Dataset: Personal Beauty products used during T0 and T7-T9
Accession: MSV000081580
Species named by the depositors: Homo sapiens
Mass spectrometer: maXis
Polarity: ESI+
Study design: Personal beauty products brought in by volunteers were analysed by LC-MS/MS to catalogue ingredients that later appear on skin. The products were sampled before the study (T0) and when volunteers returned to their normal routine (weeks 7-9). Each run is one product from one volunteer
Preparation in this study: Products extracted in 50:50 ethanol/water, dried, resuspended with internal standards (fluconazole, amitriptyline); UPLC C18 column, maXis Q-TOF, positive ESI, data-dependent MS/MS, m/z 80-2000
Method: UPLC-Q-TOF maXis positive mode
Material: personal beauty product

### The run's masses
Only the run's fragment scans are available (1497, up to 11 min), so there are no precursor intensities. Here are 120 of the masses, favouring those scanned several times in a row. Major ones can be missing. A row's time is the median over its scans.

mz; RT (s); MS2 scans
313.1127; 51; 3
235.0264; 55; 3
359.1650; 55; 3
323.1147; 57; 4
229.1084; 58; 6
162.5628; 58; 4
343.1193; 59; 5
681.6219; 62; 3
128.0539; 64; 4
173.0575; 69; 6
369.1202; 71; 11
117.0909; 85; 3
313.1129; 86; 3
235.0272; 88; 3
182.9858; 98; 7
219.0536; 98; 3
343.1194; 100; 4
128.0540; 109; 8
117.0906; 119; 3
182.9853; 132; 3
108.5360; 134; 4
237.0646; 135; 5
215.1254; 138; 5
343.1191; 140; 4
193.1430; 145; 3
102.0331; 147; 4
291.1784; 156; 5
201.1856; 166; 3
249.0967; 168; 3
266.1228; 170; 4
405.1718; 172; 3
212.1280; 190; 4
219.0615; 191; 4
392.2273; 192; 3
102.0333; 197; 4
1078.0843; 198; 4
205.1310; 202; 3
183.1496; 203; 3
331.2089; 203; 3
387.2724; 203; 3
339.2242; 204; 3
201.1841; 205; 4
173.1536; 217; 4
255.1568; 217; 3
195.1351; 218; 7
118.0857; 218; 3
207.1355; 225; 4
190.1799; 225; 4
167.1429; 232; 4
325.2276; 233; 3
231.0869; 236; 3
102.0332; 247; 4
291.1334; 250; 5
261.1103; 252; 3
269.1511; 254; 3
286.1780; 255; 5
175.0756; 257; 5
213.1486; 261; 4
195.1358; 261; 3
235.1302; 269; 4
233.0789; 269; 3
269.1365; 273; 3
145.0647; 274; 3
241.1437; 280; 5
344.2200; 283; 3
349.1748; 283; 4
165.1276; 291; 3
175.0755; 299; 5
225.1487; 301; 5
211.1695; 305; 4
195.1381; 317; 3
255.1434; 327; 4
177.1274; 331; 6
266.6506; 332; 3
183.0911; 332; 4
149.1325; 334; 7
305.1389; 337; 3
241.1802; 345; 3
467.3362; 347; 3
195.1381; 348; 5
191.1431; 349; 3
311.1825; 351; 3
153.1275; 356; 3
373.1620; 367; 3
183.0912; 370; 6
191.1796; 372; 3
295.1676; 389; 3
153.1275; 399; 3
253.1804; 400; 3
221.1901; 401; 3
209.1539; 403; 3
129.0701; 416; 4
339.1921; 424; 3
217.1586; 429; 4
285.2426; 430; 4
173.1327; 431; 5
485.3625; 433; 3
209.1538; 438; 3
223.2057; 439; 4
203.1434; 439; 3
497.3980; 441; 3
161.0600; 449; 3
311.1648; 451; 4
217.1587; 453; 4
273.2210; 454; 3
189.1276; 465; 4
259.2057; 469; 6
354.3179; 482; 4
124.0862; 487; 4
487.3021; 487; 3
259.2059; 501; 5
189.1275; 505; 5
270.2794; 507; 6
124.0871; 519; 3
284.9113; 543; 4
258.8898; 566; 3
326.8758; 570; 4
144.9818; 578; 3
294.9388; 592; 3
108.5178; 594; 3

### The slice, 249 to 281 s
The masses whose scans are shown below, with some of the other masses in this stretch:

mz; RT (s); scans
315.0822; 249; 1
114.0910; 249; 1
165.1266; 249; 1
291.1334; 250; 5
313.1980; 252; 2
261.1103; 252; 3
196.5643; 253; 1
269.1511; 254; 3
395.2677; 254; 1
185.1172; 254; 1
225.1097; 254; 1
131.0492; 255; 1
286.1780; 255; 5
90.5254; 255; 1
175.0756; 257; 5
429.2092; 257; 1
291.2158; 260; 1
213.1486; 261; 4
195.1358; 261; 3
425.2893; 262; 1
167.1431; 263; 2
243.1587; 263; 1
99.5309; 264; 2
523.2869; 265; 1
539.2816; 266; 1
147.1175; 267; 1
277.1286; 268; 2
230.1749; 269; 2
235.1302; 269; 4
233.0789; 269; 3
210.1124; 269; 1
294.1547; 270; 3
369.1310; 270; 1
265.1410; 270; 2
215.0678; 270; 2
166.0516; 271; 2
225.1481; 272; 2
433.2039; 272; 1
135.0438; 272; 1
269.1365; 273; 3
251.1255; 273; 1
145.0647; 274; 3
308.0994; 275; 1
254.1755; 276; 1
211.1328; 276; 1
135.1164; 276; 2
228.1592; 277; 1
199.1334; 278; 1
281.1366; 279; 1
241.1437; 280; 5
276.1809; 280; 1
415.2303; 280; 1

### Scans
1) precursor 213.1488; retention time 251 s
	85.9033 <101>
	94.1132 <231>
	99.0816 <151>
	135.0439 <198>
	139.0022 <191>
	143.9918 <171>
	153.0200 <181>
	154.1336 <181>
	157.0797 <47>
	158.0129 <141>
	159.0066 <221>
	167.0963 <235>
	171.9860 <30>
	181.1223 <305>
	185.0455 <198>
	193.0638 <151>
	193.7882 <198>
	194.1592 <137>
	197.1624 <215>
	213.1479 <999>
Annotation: The ion is C12H21O3+. A better scan would help confirm this. Some main peaks are unassigned, so the spectrum may be mixed.

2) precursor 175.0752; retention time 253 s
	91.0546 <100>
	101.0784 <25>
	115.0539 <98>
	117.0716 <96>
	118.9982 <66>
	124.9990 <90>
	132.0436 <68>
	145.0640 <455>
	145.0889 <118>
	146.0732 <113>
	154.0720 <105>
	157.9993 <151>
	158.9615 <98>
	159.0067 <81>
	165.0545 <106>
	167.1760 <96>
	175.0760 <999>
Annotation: Tentative composition C11H11O2+.

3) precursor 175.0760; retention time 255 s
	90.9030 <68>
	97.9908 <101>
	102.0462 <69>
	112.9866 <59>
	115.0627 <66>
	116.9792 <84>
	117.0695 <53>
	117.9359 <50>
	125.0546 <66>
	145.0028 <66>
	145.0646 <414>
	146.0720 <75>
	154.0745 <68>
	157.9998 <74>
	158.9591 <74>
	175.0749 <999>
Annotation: Tentative composition C11H11O2+. A better scan would help confirm this.

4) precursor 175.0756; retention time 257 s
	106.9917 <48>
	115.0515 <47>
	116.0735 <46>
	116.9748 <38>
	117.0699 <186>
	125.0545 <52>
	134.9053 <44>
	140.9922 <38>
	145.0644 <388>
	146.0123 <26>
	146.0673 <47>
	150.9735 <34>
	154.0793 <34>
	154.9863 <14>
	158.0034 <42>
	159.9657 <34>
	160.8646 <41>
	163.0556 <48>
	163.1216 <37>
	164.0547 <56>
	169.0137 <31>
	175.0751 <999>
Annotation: Tentative composition C11H11O2+. (p = 0.87).
Annotated peaks: 117.0699 C9H9+ loss of C2H2O2; 145.0644 C10H9O+ loss of CH2O; 175.0751 precursor

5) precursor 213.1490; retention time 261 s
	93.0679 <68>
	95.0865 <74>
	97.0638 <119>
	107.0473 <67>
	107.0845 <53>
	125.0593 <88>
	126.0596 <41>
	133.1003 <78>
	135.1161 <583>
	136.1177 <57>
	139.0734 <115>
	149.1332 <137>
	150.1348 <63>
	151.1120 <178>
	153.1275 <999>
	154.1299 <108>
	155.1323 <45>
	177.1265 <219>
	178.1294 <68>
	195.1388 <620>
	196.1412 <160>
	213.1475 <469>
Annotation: The ion is C12H21O3+. (p = 1.00).
Annotated peaks: 95.0865 C7H11+; 97.0638 C6H9O+; 107.0845 C8H11+; 125.0593 C7H9O2+ loss of C5H12O; 133.1003 C10H13+; 135.1161 C10H15+ loss of C2H6O3; 149.1332 C11H17+ loss of CH2O2 + H2O; 151.1120 C10H15O+ loss of C2H6O2; 153.1275 C10H17O+ loss of C2H4O2; 177.1265 C12H17O+ loss of 2 H2O; 195.1388 C12H19O2+ loss of H2O; 213.1475 precursor

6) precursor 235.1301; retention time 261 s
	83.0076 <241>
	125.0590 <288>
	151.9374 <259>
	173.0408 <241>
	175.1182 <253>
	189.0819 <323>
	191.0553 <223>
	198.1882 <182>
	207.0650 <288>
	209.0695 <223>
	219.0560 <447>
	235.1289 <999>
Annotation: The ion is C12H20NaO3+. Another ion of the same compound would help confirm this. Some main peaks are unassigned, so the spectrum may be mixed.

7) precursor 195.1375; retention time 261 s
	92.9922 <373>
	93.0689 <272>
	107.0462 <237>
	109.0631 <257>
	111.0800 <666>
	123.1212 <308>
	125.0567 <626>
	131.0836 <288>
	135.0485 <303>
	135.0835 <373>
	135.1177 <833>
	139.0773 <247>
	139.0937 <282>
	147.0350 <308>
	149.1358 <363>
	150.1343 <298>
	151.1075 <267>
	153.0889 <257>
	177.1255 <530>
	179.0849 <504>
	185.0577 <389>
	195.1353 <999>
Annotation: Losses from the precursor: H2O to 177.1255. Small ions: 135.1177 C10H15+. No confident formula. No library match.

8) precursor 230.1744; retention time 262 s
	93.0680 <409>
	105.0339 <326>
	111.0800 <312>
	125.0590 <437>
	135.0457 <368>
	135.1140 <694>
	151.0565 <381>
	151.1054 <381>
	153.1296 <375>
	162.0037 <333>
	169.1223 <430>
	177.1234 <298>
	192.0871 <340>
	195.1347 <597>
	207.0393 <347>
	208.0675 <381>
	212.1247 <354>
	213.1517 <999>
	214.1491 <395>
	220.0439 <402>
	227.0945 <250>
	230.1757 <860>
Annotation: Tentative composition C12H24NO3+. Some main peaks are unassigned, so the spectrum may be mixed.

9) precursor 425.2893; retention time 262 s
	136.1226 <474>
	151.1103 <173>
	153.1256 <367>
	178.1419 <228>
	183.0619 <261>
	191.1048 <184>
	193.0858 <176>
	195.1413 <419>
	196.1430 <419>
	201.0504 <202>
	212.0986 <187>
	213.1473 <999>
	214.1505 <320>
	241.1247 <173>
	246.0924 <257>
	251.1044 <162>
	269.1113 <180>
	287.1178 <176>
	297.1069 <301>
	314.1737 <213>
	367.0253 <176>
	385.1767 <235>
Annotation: Tentative composition C24H41O6+. Some main peaks are unassigned, so the spectrum may be mixed.

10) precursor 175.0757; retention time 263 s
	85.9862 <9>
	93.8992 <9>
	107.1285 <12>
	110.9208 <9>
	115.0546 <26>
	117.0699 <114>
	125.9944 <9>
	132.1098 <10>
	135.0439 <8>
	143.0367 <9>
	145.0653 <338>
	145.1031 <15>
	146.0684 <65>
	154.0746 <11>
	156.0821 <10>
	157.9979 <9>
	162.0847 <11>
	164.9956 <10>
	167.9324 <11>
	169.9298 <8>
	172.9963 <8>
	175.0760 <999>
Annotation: Tentative composition C11H11O2+. A better scan would help confirm this. (p = 0.85).
Annotated peaks: 115.0546 C9H7+ loss of C2H4O2; 117.0699 C9H9+ loss of C2H2O2; 145.0653 C10H9O+ loss of CH2O; 175.0760 precursor

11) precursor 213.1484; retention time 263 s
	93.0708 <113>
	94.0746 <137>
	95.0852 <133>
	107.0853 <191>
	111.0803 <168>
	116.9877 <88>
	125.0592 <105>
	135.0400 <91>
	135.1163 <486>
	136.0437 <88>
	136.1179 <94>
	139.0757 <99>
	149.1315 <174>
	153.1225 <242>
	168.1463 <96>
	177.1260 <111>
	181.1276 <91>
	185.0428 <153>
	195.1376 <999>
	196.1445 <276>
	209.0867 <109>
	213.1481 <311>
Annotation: The ion is C12H21O3+. (p = 1.00).
Annotated peaks: 93.0708 C7H9+; 95.0852 C7H11+; 107.0853 C8H11+; 111.0803 C7H11O+; 125.0592 C7H9O2+ loss of C5H12O; 135.1163 C10H15+ loss of C2H6O3; 139.0757 C8H11O2+ loss of C4H10O; 149.1315 C11H17+ loss of CH2O2 + H2O; 177.1260 C12H17O+ loss of 2 H2O; 195.1376 C12H19O2+ loss of H2O; 213.1481 precursor

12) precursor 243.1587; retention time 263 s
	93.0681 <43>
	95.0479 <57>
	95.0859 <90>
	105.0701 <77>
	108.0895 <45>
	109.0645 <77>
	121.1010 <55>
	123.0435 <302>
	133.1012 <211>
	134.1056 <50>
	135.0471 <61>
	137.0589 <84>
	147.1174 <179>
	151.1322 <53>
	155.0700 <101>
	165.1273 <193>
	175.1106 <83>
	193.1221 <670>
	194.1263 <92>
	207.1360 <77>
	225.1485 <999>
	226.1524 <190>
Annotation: Ion C13H23O4+, likely [M+H]+ of C13H22O4; structure open. (p = 0.95).
Annotated peaks: 95.0479 C6H7O+; 95.0859 C7H11+; 105.0701 C8H9+; 109.0645 C7H9O+; 121.1010 C9H13+; 123.0435 C7H7O2+; 133.1012 C10H13+; 147.1174 C11H15+; 155.0700 C8H11O3+ loss of C5H12O; 165.1273 C11H17O+ loss of C2H6O3; 175.1106 C12H15O+; 193.1221 C12H17O2+; 207.1360 C13H19O2+ loss of 2 H2O; 225.1485 C13H21O3+ loss of H2O

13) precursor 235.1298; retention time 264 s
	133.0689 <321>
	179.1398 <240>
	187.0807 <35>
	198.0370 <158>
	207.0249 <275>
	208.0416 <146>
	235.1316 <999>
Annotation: The ion is C12H20NaO3+. Another ion of the same compound would help confirm this.

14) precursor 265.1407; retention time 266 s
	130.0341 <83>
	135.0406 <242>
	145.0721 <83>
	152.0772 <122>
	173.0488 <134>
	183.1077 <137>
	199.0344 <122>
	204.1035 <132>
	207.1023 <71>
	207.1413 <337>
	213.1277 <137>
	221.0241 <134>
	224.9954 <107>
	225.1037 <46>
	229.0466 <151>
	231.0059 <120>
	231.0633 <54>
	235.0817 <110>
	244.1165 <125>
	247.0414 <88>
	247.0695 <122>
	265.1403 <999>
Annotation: The ion is C13H22NaO4+. Another ion of the same compound would help confirm this. Some main peaks are unassigned, so the spectrum may be mixed.

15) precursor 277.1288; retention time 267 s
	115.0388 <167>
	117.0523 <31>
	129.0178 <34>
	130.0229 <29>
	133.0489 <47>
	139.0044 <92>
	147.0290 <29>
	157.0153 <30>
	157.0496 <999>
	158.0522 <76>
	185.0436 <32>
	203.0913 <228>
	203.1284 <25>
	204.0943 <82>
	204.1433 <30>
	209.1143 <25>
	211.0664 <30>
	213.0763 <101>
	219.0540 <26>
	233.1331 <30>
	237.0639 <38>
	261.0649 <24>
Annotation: [M+H]+ of C12H20O7; probably Triethyl citrate, CCOC(=O)CC(O)(CC(=O)OCC)C(=O)OCC or a near isomer. (p = 0.75).
Ranked candidates for C12H20O7 [M+H]+: 36% Triethyl citrate, CCOC(=O)CC(O)(CC(=O)OCC)C(=O)OCC; 5% diethyl 3-hydroxy-3-(2-methoxyacetyl)pentanedioate, CCOC(=O)CC(O)(CC(=O)OCC)C(=O)COC; 59% other
Annotated peaks: 115.0388 C5H7O3+; 133.0489 C5H9O4+; 157.0496 C7H9O4+; 203.0913 C9H15O5+ loss of C3H6O2; 213.0763 C10H13O5+

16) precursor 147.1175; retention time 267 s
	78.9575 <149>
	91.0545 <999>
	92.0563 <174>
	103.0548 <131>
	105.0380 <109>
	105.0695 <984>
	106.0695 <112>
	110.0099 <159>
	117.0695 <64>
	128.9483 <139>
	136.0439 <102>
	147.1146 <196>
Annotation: The ion is C11H15+. (p = 0.99).
Annotated peaks: 91.0545 C7H7+ loss of C4H8; 103.0548 C8H7+ loss of C3H8; 105.0695 C8H9+ loss of C3H6; 117.0695 C9H9+ loss of C2H6

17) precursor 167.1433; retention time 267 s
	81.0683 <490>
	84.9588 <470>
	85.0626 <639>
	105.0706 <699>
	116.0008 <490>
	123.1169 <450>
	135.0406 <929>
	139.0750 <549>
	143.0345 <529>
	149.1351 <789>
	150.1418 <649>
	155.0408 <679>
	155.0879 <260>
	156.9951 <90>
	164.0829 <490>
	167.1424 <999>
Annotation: Ion C11H19O+, likely [M+H]+ of C11H18O; structure open. Some main peaks are unassigned, so the spectrum may be mixed.

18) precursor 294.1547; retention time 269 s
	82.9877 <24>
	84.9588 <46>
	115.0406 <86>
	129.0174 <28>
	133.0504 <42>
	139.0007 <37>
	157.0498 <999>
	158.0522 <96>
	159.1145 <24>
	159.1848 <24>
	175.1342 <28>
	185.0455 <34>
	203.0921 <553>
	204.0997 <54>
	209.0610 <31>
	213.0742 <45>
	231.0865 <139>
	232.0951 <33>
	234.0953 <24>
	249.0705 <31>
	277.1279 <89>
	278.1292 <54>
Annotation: [M+NH4]+ of C12H20O7; a weak lead is Triethyl citrate, CCOC(=O)CC(O)(CC(=O)OCC)C(=O)OCC or something close to it. (p = 0.63).
Ranked candidates for C12H20O7 [M+NH4]+: 22% Triethyl citrate, CCOC(=O)CC(O)(CC(=O)OCC)C(=O)OCC; 12% CCOC(=O)C1OC(C)(OCC)OC1C(=O)OCC; 8% CCOC(=O)C(O)C1CCC(C(O)C(=O)OCC)O1; 7% triethyl 1-hydroxypropane-1,2,3-tricarboxylate, CCOC(=O)CC(C(=O)OCC)C(O)C(=O)OCC; 5% diethyl 3-hydroxy-3-(2-methoxyacetyl)pentanedioate, CCOC(=O)CC(O)(CC(=O)OCC)C(=O)COC; 46% other
Annotated peaks: 133.0504 C5H9O4+; 157.0498 C7H9O4+; 203.0921 C9H15O5+ loss of C3H9NO2; 213.0742 C10H13O5+; 231.0865 C10H15O6+; 277.1279 C12H21O7+ loss of NH3

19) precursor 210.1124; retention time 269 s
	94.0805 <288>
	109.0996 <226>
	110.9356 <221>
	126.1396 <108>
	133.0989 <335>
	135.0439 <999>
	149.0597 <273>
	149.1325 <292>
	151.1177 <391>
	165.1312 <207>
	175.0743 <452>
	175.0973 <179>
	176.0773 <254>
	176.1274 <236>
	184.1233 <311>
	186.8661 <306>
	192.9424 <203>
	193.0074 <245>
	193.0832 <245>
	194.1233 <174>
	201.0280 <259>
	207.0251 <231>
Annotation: Tentative composition C11H16NO3+. Some main peaks are unassigned, so the spectrum may be mixed.

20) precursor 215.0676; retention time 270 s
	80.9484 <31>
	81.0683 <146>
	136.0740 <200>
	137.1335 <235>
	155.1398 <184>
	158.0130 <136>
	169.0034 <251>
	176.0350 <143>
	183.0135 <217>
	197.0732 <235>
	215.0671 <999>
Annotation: Tentative composition C11H12NaO3+. Another ion of the same compound would help confirm this.

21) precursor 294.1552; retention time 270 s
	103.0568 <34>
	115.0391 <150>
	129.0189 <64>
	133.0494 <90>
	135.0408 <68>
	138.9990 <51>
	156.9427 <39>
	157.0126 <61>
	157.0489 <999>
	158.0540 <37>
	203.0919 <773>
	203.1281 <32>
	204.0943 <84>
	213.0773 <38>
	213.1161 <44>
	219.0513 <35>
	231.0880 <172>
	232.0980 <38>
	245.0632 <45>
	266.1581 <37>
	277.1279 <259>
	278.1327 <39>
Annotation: [M+NH4]+ of C12H20O7; a weak lead is Triethyl citrate, CCOC(=O)CC(O)(CC(=O)OCC)C(=O)OCC or something close to it. (p = 0.63).
Ranked candidates for C12H20O7 [M+NH4]+: 22% Triethyl citrate, CCOC(=O)CC(O)(CC(=O)OCC)C(=O)OCC; 12% CCOC(=O)C1OC(C)(OCC)OC1C(=O)OCC; 8% CCOC(=O)C(O)C1CCC(C(O)C(=O)OCC)O1; 7% triethyl 1-hydroxypropane-1,2,3-tricarboxylate, CCOC(=O)CC(C(=O)OCC)C(O)C(=O)OCC; 5% diethyl 3-hydroxy-3-(2-methoxyacetyl)pentanedioate, CCOC(=O)CC(O)(CC(=O)OCC)C(=O)COC; 46% other
Annotated peaks: 115.0391 C5H7O3+; 129.0189 C5H5O4+; 133.0494 C5H9O4+; 157.0126 C6H5O5+; 157.0489 C7H9O4+; 203.0919 C9H15O5+ loss of C3H9NO2; 231.0880 C10H15O6+; 277.1279 C12H21O7+ loss of NH3

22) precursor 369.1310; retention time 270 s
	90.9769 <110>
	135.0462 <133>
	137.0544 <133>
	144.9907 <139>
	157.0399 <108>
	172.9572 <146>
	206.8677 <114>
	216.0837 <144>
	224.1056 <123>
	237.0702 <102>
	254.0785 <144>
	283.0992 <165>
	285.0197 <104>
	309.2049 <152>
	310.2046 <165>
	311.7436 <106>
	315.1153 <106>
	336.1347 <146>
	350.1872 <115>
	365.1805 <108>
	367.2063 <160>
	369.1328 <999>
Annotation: Tentative composition C19H22NaO6+. Some main peaks are unassigned, so the spectrum may be mixed.

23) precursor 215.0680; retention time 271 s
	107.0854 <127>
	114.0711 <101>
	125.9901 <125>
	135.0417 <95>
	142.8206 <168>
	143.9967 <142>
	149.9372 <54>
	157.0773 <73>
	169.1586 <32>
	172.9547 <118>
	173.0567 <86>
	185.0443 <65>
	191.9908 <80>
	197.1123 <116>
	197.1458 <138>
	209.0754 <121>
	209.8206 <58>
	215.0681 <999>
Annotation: Tentative composition C11H12NaO3+. Another ion of the same compound would help confirm this.

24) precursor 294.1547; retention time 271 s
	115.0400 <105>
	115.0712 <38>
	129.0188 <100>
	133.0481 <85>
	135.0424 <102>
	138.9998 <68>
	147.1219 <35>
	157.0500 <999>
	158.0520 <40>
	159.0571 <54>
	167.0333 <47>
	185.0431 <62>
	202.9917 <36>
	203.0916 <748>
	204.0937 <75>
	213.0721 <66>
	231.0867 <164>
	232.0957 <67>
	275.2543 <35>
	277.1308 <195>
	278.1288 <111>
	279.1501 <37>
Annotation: [M+NH4]+ of C12H20O7; a weak lead is Triethyl citrate, CCOC(=O)CC(O)(CC(=O)OCC)C(=O)OCC or something close to it. (p = 0.63).
Ranked candidates for C12H20O7 [M+NH4]+: 22% Triethyl citrate, CCOC(=O)CC(O)(CC(=O)OCC)C(=O)OCC; 12% CCOC(=O)C1OC(C)(OCC)OC1C(=O)OCC; 8% CCOC(=O)C(O)C1CCC(C(O)C(=O)OCC)O1; 7% triethyl 1-hydroxypropane-1,2,3-tricarboxylate, CCOC(=O)CC(C(=O)OCC)C(O)C(=O)OCC; 5% diethyl 3-hydroxy-3-(2-methoxyacetyl)pentanedioate, CCOC(=O)CC(O)(CC(=O)OCC)C(=O)COC; 46% other
Annotated peaks: 115.0400 C5H7O3+; 129.0188 C5H5O4+; 133.0481 C5H9O4+; 157.0500 C7H9O4+; 203.0916 C9H15O5+ loss of C3H9NO2; 231.0867 C10H15O6+

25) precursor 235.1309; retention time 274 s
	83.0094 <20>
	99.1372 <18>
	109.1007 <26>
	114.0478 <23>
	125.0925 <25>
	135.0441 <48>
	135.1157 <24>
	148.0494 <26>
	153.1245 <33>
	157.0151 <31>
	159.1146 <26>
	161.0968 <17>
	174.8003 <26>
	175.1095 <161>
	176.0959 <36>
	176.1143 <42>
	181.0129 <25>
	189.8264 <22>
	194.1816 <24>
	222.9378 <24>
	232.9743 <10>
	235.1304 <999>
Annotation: The ion is C12H20NaO3+. Another ion of the same compound would help confirm this. (p = 0.95).
Annotated peaks: 83.0094 C2H4NaO2+; 109.1007 C8H13+; 125.0925 C6H14NaO+; 153.1245 C8H18NaO+ loss of C4H2O2; 161.0968 C11H13O+; 175.1095 C10H16NaO+ loss of C2H4O2; 235.1304 precursor

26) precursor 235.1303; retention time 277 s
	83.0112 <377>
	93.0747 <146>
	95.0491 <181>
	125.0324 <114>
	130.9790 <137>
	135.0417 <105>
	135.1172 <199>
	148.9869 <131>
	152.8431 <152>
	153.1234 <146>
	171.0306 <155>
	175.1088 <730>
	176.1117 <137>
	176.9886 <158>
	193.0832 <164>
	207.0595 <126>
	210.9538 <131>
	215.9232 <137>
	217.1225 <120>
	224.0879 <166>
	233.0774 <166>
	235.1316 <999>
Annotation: Tentative composition C12H20NaO3+.

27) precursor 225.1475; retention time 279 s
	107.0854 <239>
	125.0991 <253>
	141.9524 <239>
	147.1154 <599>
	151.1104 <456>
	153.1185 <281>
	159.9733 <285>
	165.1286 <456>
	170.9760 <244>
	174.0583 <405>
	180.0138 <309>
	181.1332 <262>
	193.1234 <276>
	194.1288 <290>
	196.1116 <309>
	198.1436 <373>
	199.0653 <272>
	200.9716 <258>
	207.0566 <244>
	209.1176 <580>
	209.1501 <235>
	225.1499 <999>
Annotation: Tentative composition C13H21O3+. Some main peaks are unassigned, so the spectrum may be mixed.

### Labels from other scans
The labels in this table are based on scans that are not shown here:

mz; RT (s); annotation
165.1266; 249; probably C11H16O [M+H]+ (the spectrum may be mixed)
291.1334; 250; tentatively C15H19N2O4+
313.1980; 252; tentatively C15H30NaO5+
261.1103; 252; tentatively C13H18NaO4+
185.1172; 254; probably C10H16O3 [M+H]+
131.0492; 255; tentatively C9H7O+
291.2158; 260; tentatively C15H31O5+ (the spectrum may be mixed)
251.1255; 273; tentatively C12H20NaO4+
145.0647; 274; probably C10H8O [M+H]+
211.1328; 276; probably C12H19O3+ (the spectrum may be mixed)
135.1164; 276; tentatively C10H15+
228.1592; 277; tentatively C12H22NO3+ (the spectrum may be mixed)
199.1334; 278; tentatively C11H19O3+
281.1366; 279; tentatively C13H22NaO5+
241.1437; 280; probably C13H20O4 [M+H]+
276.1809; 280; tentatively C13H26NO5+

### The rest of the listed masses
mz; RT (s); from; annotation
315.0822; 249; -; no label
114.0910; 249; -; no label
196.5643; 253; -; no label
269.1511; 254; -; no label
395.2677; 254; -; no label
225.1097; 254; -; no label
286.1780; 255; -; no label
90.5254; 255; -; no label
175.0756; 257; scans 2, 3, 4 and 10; tentatively C11H11O2+
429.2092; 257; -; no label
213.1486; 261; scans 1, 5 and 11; probably C12H21O3+ (the spectrum may be mixed)
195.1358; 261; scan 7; no label
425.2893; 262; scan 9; tentatively C24H41O6+ (the spectrum may be mixed)
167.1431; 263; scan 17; probably C11H18O [M+H]+ (the spectrum may be mixed)
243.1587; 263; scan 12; probably C13H22O4 [M+H]+
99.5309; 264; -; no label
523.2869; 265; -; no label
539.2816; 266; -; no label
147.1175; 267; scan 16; C11H15+
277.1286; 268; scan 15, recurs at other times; likely Triethyl citrate or an isomer, C12H20O7 [M+H]+, usually a lab contaminant (perhaps background, or a peak's tail)
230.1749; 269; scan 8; tentatively C12H24NO3+ (the spectrum may be mixed)
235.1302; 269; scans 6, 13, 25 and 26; probably C12H20NaO3+ (the spectrum may be mixed)
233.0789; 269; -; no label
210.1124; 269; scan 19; tentatively C11H16NO3+ (the spectrum may be mixed)
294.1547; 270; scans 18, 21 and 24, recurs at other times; tentatively Triethyl citrate or an isomer, C12H20O7 [M+NH4]+, usually a lab contaminant (perhaps background, or a peak's tail)
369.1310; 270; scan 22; tentatively C19H22NaO6+ (the spectrum may be mixed)
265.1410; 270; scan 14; probably C13H22NaO4+ (the spectrum may be mixed)
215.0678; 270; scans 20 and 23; tentatively C11H12NaO3+
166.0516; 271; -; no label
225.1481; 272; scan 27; tentatively C13H21O3+ (the spectrum may be mixed)
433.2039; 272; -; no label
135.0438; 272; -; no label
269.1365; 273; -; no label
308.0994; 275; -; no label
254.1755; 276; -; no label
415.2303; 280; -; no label